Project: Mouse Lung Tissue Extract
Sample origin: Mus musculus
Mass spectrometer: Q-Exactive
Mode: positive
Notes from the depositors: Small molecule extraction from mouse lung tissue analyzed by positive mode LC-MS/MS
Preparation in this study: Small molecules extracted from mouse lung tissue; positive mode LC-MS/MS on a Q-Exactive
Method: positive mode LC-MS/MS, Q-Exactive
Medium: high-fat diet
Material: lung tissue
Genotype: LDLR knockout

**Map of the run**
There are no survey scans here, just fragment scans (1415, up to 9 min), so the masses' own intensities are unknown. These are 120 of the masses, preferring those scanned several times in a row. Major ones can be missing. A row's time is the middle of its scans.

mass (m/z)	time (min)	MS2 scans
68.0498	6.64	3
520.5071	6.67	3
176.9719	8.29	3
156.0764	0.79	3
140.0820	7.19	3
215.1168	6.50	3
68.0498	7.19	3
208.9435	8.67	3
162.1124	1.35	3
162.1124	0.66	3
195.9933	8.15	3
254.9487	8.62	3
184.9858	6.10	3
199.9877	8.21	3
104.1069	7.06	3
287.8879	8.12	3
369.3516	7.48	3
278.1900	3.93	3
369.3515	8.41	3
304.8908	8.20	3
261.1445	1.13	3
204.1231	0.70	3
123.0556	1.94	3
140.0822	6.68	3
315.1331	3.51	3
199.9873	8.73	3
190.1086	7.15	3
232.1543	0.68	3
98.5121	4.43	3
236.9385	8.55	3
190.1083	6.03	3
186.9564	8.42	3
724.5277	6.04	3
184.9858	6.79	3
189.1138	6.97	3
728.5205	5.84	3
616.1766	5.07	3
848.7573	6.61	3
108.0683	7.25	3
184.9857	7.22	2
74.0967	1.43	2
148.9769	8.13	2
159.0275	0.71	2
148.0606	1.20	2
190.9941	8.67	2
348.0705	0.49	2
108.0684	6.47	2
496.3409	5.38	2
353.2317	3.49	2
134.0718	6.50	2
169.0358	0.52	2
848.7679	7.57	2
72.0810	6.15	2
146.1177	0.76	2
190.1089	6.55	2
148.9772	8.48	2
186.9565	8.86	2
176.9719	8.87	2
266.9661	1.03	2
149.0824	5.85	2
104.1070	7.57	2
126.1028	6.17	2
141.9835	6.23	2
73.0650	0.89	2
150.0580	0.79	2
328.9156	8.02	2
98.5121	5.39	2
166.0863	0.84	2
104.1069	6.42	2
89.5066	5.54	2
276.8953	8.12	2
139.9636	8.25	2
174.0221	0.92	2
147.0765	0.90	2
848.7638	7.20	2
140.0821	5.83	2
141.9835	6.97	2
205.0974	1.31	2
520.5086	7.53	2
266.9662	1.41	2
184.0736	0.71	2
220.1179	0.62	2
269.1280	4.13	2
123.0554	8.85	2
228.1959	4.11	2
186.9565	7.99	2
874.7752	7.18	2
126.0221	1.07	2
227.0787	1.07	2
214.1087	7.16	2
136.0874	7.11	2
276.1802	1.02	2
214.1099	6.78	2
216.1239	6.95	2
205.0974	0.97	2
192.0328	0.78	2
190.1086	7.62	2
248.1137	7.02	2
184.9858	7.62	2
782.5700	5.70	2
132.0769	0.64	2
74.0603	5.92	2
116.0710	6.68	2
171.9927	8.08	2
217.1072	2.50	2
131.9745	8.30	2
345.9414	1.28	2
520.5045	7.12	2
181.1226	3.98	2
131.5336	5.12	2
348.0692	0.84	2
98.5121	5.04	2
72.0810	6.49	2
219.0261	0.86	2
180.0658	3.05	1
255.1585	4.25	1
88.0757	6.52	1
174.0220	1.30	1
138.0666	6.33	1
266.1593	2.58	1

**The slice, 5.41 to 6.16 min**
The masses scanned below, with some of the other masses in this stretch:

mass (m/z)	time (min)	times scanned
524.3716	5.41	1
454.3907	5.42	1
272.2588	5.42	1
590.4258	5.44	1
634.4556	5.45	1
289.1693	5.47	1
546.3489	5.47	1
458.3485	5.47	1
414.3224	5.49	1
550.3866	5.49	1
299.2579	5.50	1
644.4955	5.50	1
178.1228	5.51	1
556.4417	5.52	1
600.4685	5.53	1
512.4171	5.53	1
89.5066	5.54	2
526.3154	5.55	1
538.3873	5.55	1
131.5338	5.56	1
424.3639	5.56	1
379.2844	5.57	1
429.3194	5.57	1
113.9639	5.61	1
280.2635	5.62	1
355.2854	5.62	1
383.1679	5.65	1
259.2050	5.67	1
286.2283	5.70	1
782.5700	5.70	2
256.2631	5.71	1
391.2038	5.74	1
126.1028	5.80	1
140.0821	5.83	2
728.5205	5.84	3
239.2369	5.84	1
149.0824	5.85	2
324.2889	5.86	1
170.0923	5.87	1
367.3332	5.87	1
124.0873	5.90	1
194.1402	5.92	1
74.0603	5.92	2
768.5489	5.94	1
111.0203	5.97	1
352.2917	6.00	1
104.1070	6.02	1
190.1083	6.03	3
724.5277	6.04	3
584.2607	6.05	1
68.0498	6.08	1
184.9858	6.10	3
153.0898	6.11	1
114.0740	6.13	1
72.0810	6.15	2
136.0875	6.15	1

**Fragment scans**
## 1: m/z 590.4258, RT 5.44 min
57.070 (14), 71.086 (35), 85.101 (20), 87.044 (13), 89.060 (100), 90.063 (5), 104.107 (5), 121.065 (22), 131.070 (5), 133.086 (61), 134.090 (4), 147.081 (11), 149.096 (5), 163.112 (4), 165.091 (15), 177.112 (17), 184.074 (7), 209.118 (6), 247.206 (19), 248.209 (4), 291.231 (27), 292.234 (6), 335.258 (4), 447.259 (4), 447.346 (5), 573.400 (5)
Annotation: [M+NH4]+ of C31H56O9; a weak lead is CCCCCCCCCc1ccc(OCCOCCOCCOCCOCCOCCOCCOCCO)cc1 or something close to it. (p = 0.53). Class: Phenol ethers.
Peak assignments:
- 57.070 = C4H9+
- 71.086 = C5H11+
- 85.101 = C6H13+
- 87.044 = C4H7O2+
- 121.065 = C8H9O+
- 131.070 = C6H11O3+
- 147.081 = C10H11O+
- 149.096 = C10H13O+
- 165.091 = C10H13O2+
- 209.118 = C12H17O3+
- 247.206 = C17H27O+
- 291.231 = C19H31O2+
- 447.259 = C22H39O9+
- 447.346 = C28H47O4+
- 573.400 = C31H57O9+ (loss of NH3)
Candidates for C31H56O9 [M+NH4]+, with the chance of each:
- CCCCCCCCCc1ccc(OCCOCCOCCOCCOCCOCCOCCOCCO)cc1 0.42
- CCCCCCC(C)(C)c1ccc(OCCOCCOCCOCCOCCOCCOCCOCCO)cc1 0.07
- CCC(C)CCC(CC)c1ccc(OCCOCCOCCOCCOCCOCCOCCOCCO)cc1 0.03
- something else 0.48

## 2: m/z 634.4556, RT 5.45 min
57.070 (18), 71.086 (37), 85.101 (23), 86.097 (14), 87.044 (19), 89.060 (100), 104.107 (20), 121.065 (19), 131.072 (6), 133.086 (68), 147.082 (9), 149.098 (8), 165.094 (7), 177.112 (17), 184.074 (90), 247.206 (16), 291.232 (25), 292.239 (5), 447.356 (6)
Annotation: Fragments with one fitting formula: 104.107 C5H14NO+, 89.060 C4H9O2+, 87.044 C4H7O2+, 86.097 C5H12N+, 85.101 C6H13+, 71.086 C5H11+, 57.070 C4H9+. Possible markers: 104.107 (choline), 89.060 (polyethylene glycol unit).

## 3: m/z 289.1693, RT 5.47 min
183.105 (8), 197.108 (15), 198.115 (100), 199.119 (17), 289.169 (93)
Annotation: Tentatively DTPD, Cc1ccccc1Nc1ccc(Nc2ccccc2C)cc1 (C20H20N2, [M+H]+). (p = 0.68). Class: Benzene and substituted derivatives.
Peak assignments:
- 197.108 = C13H13N2+ (loss of C7H8)
- 198.115 = C13H14N2+•
- 289.169 = C20H21N2+ (precursor)
Candidates for C20H20N2 [M+H]+, with the chance of each:
- DTPD, Cc1ccccc1Nc1ccc(Nc2ccccc2C)cc1 0.68
- 1-N,4-N-bis(4-methylphenyl)benzene-1,4-diamine, Cc1ccc(Nc2ccc(Nc3ccc(C)cc3)cc2)cc1 0.08
- 1-N,4-N-bis(3-methylphenyl)benzene-1,4-diamine, Cc1cccc(Nc2ccc(Nc3cccc(C)c3)cc2)c1 0.03
- something else 0.21

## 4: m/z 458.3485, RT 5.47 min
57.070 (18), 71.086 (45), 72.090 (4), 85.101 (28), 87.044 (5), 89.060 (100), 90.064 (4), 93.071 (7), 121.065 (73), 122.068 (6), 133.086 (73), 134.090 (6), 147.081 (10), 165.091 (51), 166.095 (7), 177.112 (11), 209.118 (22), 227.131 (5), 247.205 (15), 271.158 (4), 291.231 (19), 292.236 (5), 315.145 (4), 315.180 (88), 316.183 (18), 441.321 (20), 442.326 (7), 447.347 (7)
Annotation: C25H48NO6+; most likely C25H44O6 as [M+NH4]+. No structure assigned. (p = 0.98). Class: Benzene and substituted derivatives.
Peak assignments:
- 57.070 = C4H9+
- 71.086 = C5H11+
- 85.101 = C6H13+
- 87.044 = C4H7O2+
- 93.071 = C7H9+
- 121.065 = C8H9O+
- 147.081 = C10H11O+
- 165.091 = C10H13O2+
- 209.118 = C12H17O3+
- 247.205 = C17H27O+
- 315.180 = C16H27O6+
- 441.321 = C25H45O6+ (loss of NH3)
Candidates for C25H44O6 [M+NH4]+, with the chance of each:
- CCCCCCC(C)(C)c1ccc(OCCOCCOCCOCCOCCO)cc1 0.28
- CCCCCCCCCc1ccc(OCCOCCOCCOCCOCCO)cc1 0.14
- something else 0.58

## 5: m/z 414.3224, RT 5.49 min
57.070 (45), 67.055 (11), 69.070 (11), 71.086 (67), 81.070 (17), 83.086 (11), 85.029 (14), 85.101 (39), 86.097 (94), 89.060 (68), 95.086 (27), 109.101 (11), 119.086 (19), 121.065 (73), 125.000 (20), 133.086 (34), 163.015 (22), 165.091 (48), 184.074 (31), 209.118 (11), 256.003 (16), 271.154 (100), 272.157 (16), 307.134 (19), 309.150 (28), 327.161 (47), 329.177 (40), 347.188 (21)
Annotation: Ranked ion formulas (unconfirmed): C23H44NO5+, score 0.48. Fragments with one fitting formula: 119.086 C9H11+, 109.101 C8H13+, 95.086 C7H11+, 89.060 C4H9O2+, 86.097 C5H12N+, 85.101 C6H13+, 85.029 C4H5O2+, 83.086 C6H11+, 81.070 C6H9+, 71.086 C5H11+, 69.070 C5H9+, 67.055 C5H7+, 57.070 C4H9+. Possible markers: 89.060 (polyethylene glycol unit).

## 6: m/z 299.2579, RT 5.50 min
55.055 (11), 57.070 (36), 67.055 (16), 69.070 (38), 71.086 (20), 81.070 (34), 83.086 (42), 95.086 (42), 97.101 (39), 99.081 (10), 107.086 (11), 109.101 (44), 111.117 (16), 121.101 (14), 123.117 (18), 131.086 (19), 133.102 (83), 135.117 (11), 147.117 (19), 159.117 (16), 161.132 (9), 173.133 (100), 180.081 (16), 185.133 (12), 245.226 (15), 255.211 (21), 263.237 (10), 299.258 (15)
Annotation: The ion is C18H35O3+. (p = 1.00).
Peak assignments:
- 55.055 = C4H7+
- 57.070 = C4H9+
- 67.055 = C5H7+
- 69.070 = C5H9+
- 71.086 = C5H11+
- 81.070 = C6H9+
- 83.086 = C6H11+
- 95.086 = C7H11+
- 97.101 = C7H13+
- 99.081 = C6H11O+
- 107.086 = C8H11+
- 109.101 = C8H13+
- 111.117 = C8H15+
- 121.101 = C9H13+
- 123.117 = C9H15+
- 131.086 = C10H11+
- 133.102 = C10H13+
- 135.117 = C10H15+
- 147.117 = C11H15+
- 159.117 = C12H15+
- 161.132 = C12H17+
- 245.226 = C18H29+ (loss of 3 H2O)
- 263.237 = C18H31O+ (loss of 2 H2O)
- 299.258 = C18H35O3+ (precursor)

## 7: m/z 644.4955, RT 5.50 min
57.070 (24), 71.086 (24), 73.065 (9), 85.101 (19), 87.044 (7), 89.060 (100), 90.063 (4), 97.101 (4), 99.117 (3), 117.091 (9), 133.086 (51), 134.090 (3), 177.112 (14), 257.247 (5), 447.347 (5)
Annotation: [M+NH4]+ of C32H66O11; a weak lead is CCCCCCCCCCCCOCCOCCOCCOCCOCCOCCOCCOCCOCCOCCO or something close to it. (p = 0.54). Class: Organooxygen compounds.
Peak assignments:
- 57.070 = C4H9+
- 71.086 = C5H11+
- 73.065 = C4H9O+
- 85.101 = C6H13+
- 87.044 = C4H7O2+
- 89.060 = C4H9O2+
- 117.091 = C6H13O2+
- 133.086 = C6H13O3+
- 177.112 = C8H17O4+
- 257.247 = C16H33O2+

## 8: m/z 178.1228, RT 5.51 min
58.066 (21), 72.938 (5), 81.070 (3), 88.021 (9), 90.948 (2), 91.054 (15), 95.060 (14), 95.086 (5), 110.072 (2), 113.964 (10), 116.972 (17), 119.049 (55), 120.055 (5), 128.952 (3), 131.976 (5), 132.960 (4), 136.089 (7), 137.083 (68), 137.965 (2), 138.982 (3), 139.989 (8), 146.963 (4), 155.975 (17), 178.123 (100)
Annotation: C11H16NO+; most likely C11H16NO as [M]+. No structure assigned. (p = 0.74).
Peak assignments:
- 58.066 = C3H8N+
- 91.054 = C7H7+ (loss of C4H9NO)
- 95.086 = C7H11+ (loss of C4H5NO)
- 119.049 = C8H7O+ (loss of C3H9N)
- 136.089 = C9H12O+•
- 137.083 = C8H11NO+•
- 178.123 = C11H16NO+ (precursor)
Candidates for C11H16NO [M]+, with the chance of each:
- (2-formylphenyl)methyl-trimethylazanium, C[N+](C)(C)Cc1ccccc1C=O 0.34
- trimethyl(phenacyl)azanium, C[N+](C)(C)CC(=O)c1ccccc1 0.18
- (3-formylphenyl)methyl-trimethylazanium, C[N+](C)(C)Cc1cccc(C=O)c1 0.16
- (4-formylphenyl)methyl-trimethylazanium, C[N+](C)(C)Cc1ccc(C=O)cc1 0.05
- something else 0.27

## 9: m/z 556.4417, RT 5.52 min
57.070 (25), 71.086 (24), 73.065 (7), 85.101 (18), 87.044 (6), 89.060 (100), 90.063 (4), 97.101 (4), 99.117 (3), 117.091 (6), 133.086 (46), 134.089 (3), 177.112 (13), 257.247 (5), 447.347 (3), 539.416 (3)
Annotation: [M+NH4]+ of C28H58O9; probably Octaethylene glycol monododecyl ether, CCCCCCCCCCCCOCCOCCOCCOCCOCCOCCOCCOCCO or a near isomer. (p = 0.74). Class: Organooxygen compounds.
Peak assignments:
- 57.070 = C4H9+
- 71.086 = C5H11+
- 73.065 = C4H9O+
- 85.101 = C6H13+
- 87.044 = C4H7O2+
- 89.060 = C4H9O2+
- 117.091 = C6H13O2+
- 133.086 = C6H13O3+
- 177.112 = C8H17O4+
- 257.247 = C16H33O2+

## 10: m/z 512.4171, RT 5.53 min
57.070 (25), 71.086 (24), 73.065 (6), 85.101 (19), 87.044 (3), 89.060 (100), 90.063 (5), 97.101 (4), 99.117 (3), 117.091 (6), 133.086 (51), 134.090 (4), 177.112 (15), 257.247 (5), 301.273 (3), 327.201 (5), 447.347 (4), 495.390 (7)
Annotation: [M+NH4]+ of C26H54O8; a weak lead is Dodecylheptaglycol, CCCCCCCCCCCCOCCOCCOCCOCCOCCOCCOCCO or something close to it. (p = 0.54). Class: Organooxygen compounds.
Peak assignments:
- 57.070 = C4H9+
- 71.086 = C5H11+
- 73.065 = C4H9O+
- 85.101 = C6H13+
- 89.060 = C4H9O2+
- 117.091 = C6H13O2+
- 133.086 = C6H13O3+
- 177.112 = C8H17O4+
- 257.247 = C16H33O2+
- 327.201 = C14H31O8+
- 495.390 = C26H55O8+ (loss of NH3)

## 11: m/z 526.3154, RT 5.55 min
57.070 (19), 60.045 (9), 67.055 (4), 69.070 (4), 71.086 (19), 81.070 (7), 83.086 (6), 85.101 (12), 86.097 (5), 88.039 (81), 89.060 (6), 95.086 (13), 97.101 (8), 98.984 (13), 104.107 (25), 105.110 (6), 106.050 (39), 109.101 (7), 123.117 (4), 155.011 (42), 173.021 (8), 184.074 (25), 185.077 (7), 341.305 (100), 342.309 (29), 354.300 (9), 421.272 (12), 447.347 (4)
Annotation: Tentatively the lipid LPS 18:0 (C24H48NO9P, [M+H]+). (p = 0.92).
Peak assignments:
- 57.070 = C4H9+
- 60.045 = C2H6NO+
- 69.070 = C5H9+
- 71.086 = C5H11+
- 81.070 = C6H9+
- 83.086 = C6H11+
- 85.101 = C6H13+
- 86.097 = C5H12N+
- 88.039 = C3H6NO2+
- 89.060 = C4H9O2+
- 95.086 = C7H11+
- 97.101 = C7H13+
- 98.984 = H4O4P+
- 104.107 = C5H14NO+
- 106.050 = C3H8NO3+
- 109.101 = C8H13+
- 155.011 = C3H8O5P+
- 173.021 = C3H10O6P+
- 184.074 = C5H15NO4P+
- 341.305 = C21H41O3+
- 354.300 = C21H40NO3+
- 421.272 = C21H42O6P+

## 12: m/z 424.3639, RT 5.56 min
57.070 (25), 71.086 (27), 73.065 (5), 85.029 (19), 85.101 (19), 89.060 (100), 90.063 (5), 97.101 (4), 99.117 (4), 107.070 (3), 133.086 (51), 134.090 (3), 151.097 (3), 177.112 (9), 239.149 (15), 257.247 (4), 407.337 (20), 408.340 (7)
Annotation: [M+NH4]+ of C22H46O6; a weak lead is Laureth-5, CCCCCCCCCCCCOCCOCCOCCOCCOCCO or something close to it. (p = 0.69). Class: Organooxygen compounds.
Peak assignments:
- 57.070 = C4H9+
- 71.086 = C5H11+
- 73.065 = C4H9O+
- 85.029 = C4H5O2+
- 85.101 = C6H13+
- 97.101 = C7H13+
- 239.149 = C10H23O6+
- 407.337 = C22H47O6+ (loss of NH3)

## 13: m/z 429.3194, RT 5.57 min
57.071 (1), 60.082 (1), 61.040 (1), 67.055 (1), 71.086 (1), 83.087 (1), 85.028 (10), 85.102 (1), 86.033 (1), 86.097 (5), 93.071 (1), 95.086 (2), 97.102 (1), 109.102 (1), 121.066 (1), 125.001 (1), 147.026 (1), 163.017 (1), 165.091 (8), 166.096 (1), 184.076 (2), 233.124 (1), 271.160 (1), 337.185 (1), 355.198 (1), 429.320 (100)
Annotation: Appears at about the same time as scan 12, and together they fit one molecule, C22H46O6, as [M+NH4]+ there and [M+Na]+ here. Without that clue: Fragments with one fitting formula: 109.102 C8H13+, 97.102 C7H13+, 95.086 C7H11+, 93.071 C7H9+, 86.097 C5H12N+, 85.102 C6H13+, 85.028 C4H5O2+, 83.087 C6H11+, 71.086 C5H11+, 67.055 C5H7+, 60.082 C3H10N+, 57.071 C4H9+. Possible markers: 85.028 (the acylcarnitine marker).

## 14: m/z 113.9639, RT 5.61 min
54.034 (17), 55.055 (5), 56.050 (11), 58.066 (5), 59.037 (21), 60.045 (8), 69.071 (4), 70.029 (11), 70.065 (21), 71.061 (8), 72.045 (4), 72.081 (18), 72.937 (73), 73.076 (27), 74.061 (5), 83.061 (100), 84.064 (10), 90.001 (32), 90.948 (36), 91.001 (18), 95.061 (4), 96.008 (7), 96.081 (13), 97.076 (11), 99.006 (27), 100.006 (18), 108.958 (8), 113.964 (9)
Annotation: Reads as iron adduct ion (FeC2H4NO+). (p = 0.97)

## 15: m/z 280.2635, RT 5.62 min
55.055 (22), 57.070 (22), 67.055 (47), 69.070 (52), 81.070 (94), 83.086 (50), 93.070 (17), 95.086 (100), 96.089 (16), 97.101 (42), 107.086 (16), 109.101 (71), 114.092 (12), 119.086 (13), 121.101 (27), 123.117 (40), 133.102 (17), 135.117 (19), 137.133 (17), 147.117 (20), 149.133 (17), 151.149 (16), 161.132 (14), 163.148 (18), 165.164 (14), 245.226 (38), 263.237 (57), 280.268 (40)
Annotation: Tentatively the lipid FA 18:2 amide (C18H33NO, [M+H]+). (p = 0.66).
Peak assignments:
- 55.055 = C4H7+
- 57.070 = C4H9+
- 67.055 = C5H7+
- 69.070 = C5H9+
- 81.070 = C6H9+
- 83.086 = C6H11+
- 93.070 = C7H9+
- 95.086 = C7H11+
- 97.101 = C7H13+
- 107.086 = C8H11+
- 109.101 = C8H13+
- 114.092 = C6H12NO+
- 119.086 = C9H11+
- 121.101 = C9H13+
- 123.117 = C9H15+
- 133.102 = C10H13+
- 135.117 = C10H15+
- 137.133 = C10H17+
- 147.117 = C11H15+
- 149.133 = C11H17+
- 151.149 = C11H19+
- 163.148 = C12H19+
- 165.164 = C12H21+
- 245.226 = C18H29+ (loss of H2O + NH3)
- 263.237 = C18H31O+ (loss of NH3)

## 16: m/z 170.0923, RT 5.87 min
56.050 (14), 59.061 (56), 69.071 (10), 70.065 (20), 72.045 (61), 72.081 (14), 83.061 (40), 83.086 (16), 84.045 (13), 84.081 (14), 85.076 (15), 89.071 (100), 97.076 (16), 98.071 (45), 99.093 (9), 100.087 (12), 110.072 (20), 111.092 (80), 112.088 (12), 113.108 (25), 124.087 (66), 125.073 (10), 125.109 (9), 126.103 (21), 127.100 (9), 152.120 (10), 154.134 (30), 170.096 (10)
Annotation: C7H12N3O2+; most likely C7H11N3O2 as [M+H]+. No structure assigned. (p = 0.78).
Peak assignments:
- 56.050 = C3H6N+
- 59.061 = C2H7N2+
- 69.071 = C5H9+
- 70.065 = C4H8N+
- 72.045 = C3H6NO+ (loss of C4H6N2O)
- 72.081 = C4H10N+ (loss of C3H2N2O2)
- 83.061 = C4H7N2+ (loss of C3H5NO2)
- 83.086 = C6H11+ (loss of CHN3O2)
- 84.045 = C4H6NO+ (loss of C3H6N2O)
- 84.081 = C5H10N+ (loss of C2H2N2O2)
- 85.076 = C4H9N2+ (loss of C3H3NO2)
- 89.071 = C3H9N2O+ (loss of C4H3NO)
- 97.076 = C5H9N2+ (loss of C2H3NO2)
- 98.071 = C4H8N3+ (loss of C3H4O2)
- 99.093 = C5H11N2+ (loss of C2HNO2)
- 100.087 = C4H10N3+ (loss of C3H2O2)
- 110.072 = C5H8N3+ (loss of C2H4O2)
- 111.092 = C6H11N2+ (loss of CHNO2)
- 124.087 = C6H10N3+ (loss of CH2O2)
- 126.103 = C6H12N3+ (loss of CO2)
Candidates, with the chance of each:
- 1-Methyl-L-histidine, Cn1cnc(CC(N)C(=O)O)c1 as [M+H]+ 0.04
- 3-methylhistidine, C[n+]1c[nH]cc1CC(N)C(=O)O as [M+H]+ 0.04
- 2-(1H-imidazol-5-ylmethylamino)propanoic acid, CC(NCc1cnc[nH]1)C(=O)O as [M+H]+ 0.04
- something else 0.88

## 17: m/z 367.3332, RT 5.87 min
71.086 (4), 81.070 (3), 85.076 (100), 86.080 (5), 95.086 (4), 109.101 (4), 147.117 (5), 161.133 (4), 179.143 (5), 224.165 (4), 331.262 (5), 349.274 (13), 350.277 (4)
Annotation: [M+H]+ of C22H42N2O2; a weak lead is 12-hydroxy-N-pyrrolidin-1-yloctadec-9-enamide, CCCCCCC(O)CC=CCCCCCCCC(=O)NN1CCCC1 or something close to it. (p = 0.51).
Peak assignments:
- 85.076 = C4H9N2+
- 95.086 = C7H11+
- 109.101 = C8H13+
- 147.117 = C11H15+
- 161.133 = C12H17+
- 179.143 = C12H19O+
- 224.165 = C13H22NO2+

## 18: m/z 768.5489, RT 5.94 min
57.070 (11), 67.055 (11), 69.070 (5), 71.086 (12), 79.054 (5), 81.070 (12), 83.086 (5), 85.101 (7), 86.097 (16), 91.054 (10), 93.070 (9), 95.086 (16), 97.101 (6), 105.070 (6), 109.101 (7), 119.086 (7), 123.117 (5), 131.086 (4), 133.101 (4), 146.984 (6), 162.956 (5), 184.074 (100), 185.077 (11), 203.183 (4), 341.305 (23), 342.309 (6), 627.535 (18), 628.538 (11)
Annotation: Best ion formula, uncertain: C43H79NO8P+. (p = 0.59). Class: Glycerophospholipids.
Peak assignments:
- 57.070 = C4H9+
- 67.055 = C5H7+
- 69.070 = C5H9+
- 71.086 = C5H11+
- 79.054 = C6H7+
- 81.070 = C6H9+
- 83.086 = C6H11+
- 85.101 = C6H13+
- 86.097 = C5H12N+
- 91.054 = C7H7+
- 93.070 = C7H9+
- 95.086 = C7H11+
- 97.101 = C7H13+
- 105.070 = C8H9+
- 109.101 = C8H13+
- 119.086 = C9H11+
- 123.117 = C9H15+
- 131.086 = C10H11+
- 133.101 = C10H13+
- 146.984 = C4H4O4P+
- 184.074 = C5H15NO4P+
- 341.305 = C21H41O3+
- 627.535 = C41H71O4+

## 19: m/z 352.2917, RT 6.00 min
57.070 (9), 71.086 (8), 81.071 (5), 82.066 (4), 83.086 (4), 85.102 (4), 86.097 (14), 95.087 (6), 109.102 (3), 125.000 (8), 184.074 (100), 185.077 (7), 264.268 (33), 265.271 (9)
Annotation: Fragments with one fitting formula: 95.087 C7H11+, 86.097 C5H12N+, 71.086 C5H11+, 57.070 C4H9+.

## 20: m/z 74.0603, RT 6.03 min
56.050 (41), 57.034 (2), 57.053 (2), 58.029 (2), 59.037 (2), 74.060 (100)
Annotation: C3H8NO+; most likely C3H7NO as [M+H]+. No structure assigned. (p = 0.96).
Peak assignments:
- 56.050 = C3H6N+ (loss of H2O)
- 57.034 = C3H5O+ (loss of NH3)
- 74.060 = C3H8NO+ (precursor)
Candidates for C3H7NO [M+H]+, with the chance of each:
- Aminoacetone, CC(=O)CN 0.42
- Acetone oxime, CC(C)=NO 0.06
- N-Methylacetamide, CNC(C)=O 0.03
- 3-Aminopropanal, NCCC=O 0.03
- something else 0.46

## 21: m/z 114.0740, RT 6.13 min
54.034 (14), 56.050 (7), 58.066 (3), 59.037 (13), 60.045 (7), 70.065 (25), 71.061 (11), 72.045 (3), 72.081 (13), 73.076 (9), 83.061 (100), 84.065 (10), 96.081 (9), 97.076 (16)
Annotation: The ion is C5H9N2O+. What was isolated is the M+1 isotope of that ion. (p = 0.92)

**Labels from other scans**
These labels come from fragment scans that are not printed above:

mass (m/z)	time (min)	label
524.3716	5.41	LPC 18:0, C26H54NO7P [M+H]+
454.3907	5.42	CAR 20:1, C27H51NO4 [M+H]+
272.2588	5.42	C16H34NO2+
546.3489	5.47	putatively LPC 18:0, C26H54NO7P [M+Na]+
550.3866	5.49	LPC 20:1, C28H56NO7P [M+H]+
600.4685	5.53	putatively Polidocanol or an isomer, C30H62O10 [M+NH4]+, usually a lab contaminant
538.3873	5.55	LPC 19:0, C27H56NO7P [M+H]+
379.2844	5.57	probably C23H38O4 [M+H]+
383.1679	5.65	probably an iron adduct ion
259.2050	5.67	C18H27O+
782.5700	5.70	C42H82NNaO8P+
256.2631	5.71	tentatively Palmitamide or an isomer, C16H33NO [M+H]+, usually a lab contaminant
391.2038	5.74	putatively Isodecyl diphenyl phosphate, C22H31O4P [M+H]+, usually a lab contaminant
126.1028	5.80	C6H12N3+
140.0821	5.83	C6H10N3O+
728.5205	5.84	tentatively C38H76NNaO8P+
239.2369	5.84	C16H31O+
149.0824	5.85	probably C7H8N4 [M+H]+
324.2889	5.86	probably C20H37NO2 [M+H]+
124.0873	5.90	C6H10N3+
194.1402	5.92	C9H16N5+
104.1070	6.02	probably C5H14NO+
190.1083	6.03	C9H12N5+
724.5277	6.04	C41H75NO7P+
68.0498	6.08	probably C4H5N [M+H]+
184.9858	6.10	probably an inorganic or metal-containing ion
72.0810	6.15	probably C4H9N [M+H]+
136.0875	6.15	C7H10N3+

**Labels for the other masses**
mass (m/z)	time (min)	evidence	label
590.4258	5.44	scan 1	tentatively CCCCCCCCCc1ccc(OCCOCCOCCOCCOCCOCCOCCOCCO)cc1 or an isomer, C31H56O9 [M+NH4]+, usually a lab contaminant
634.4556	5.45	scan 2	unassigned
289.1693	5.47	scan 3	tentatively DTPD, C20H20N2 [M+H]+, usually a lab contaminant
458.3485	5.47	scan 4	probably C25H44O6 [M+NH4]+
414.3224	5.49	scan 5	unassigned
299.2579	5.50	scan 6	C18H35O3+
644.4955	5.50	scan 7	tentatively CCCCCCCCCCCCOCCOCCOCCOCCOCCOCCOCCOCCOCCOCCO or an isomer, C32H66O11 [M+NH4]+, usually a lab contaminant
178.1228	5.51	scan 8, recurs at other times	probably C11H16NO [M]+ (perhaps background, or a peak's tail)
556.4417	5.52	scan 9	likely Octaethylene glycol monododecyl ether or an isomer, C28H58O9 [M+NH4]+, usually a lab contaminant
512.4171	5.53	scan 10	tentatively Dodecylheptaglycol or an isomer, C26H54O8 [M+NH4]+, usually a lab contaminant
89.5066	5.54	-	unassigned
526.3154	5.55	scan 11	tentatively LPS 18:0, C24H48NO9P [M+H]+
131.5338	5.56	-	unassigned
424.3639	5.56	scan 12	tentatively Laureth-5 or an isomer, C22H46O6 [M+NH4]+, usually a lab contaminant
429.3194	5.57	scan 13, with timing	probably [M+Na]+ of the molecule that gives 424.3639 (tentatively Laureth-5 or an isomer), usually a lab contaminant
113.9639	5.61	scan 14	probably an iron adduct ion
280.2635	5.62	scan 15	tentatively FA 18:2 amide, C18H33NO [M+H]+
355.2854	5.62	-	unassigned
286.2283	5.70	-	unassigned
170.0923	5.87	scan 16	probably C7H11N3O2 [M+H]+
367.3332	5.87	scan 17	tentatively 12-hydroxy-N-pyrrolidin-1-yloctadec-9-enamide or an isomer, C22H42N2O2 [M+H]+
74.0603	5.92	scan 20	probably C3H7NO [M+H]+
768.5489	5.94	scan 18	tentatively C43H79NO8P+
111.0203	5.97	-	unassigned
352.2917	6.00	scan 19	unassigned
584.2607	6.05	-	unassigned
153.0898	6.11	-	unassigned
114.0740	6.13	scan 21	perhaps an isotope peak of C5H9N2O+

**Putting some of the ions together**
- At 5.56 min, 2 masses probably come from one molecule, tentatively Laureth-5 or an isomer (C22H46O6), usually a lab contaminant: 424.3639 [M+NH4]+ and 429.3194 [M+Na]+.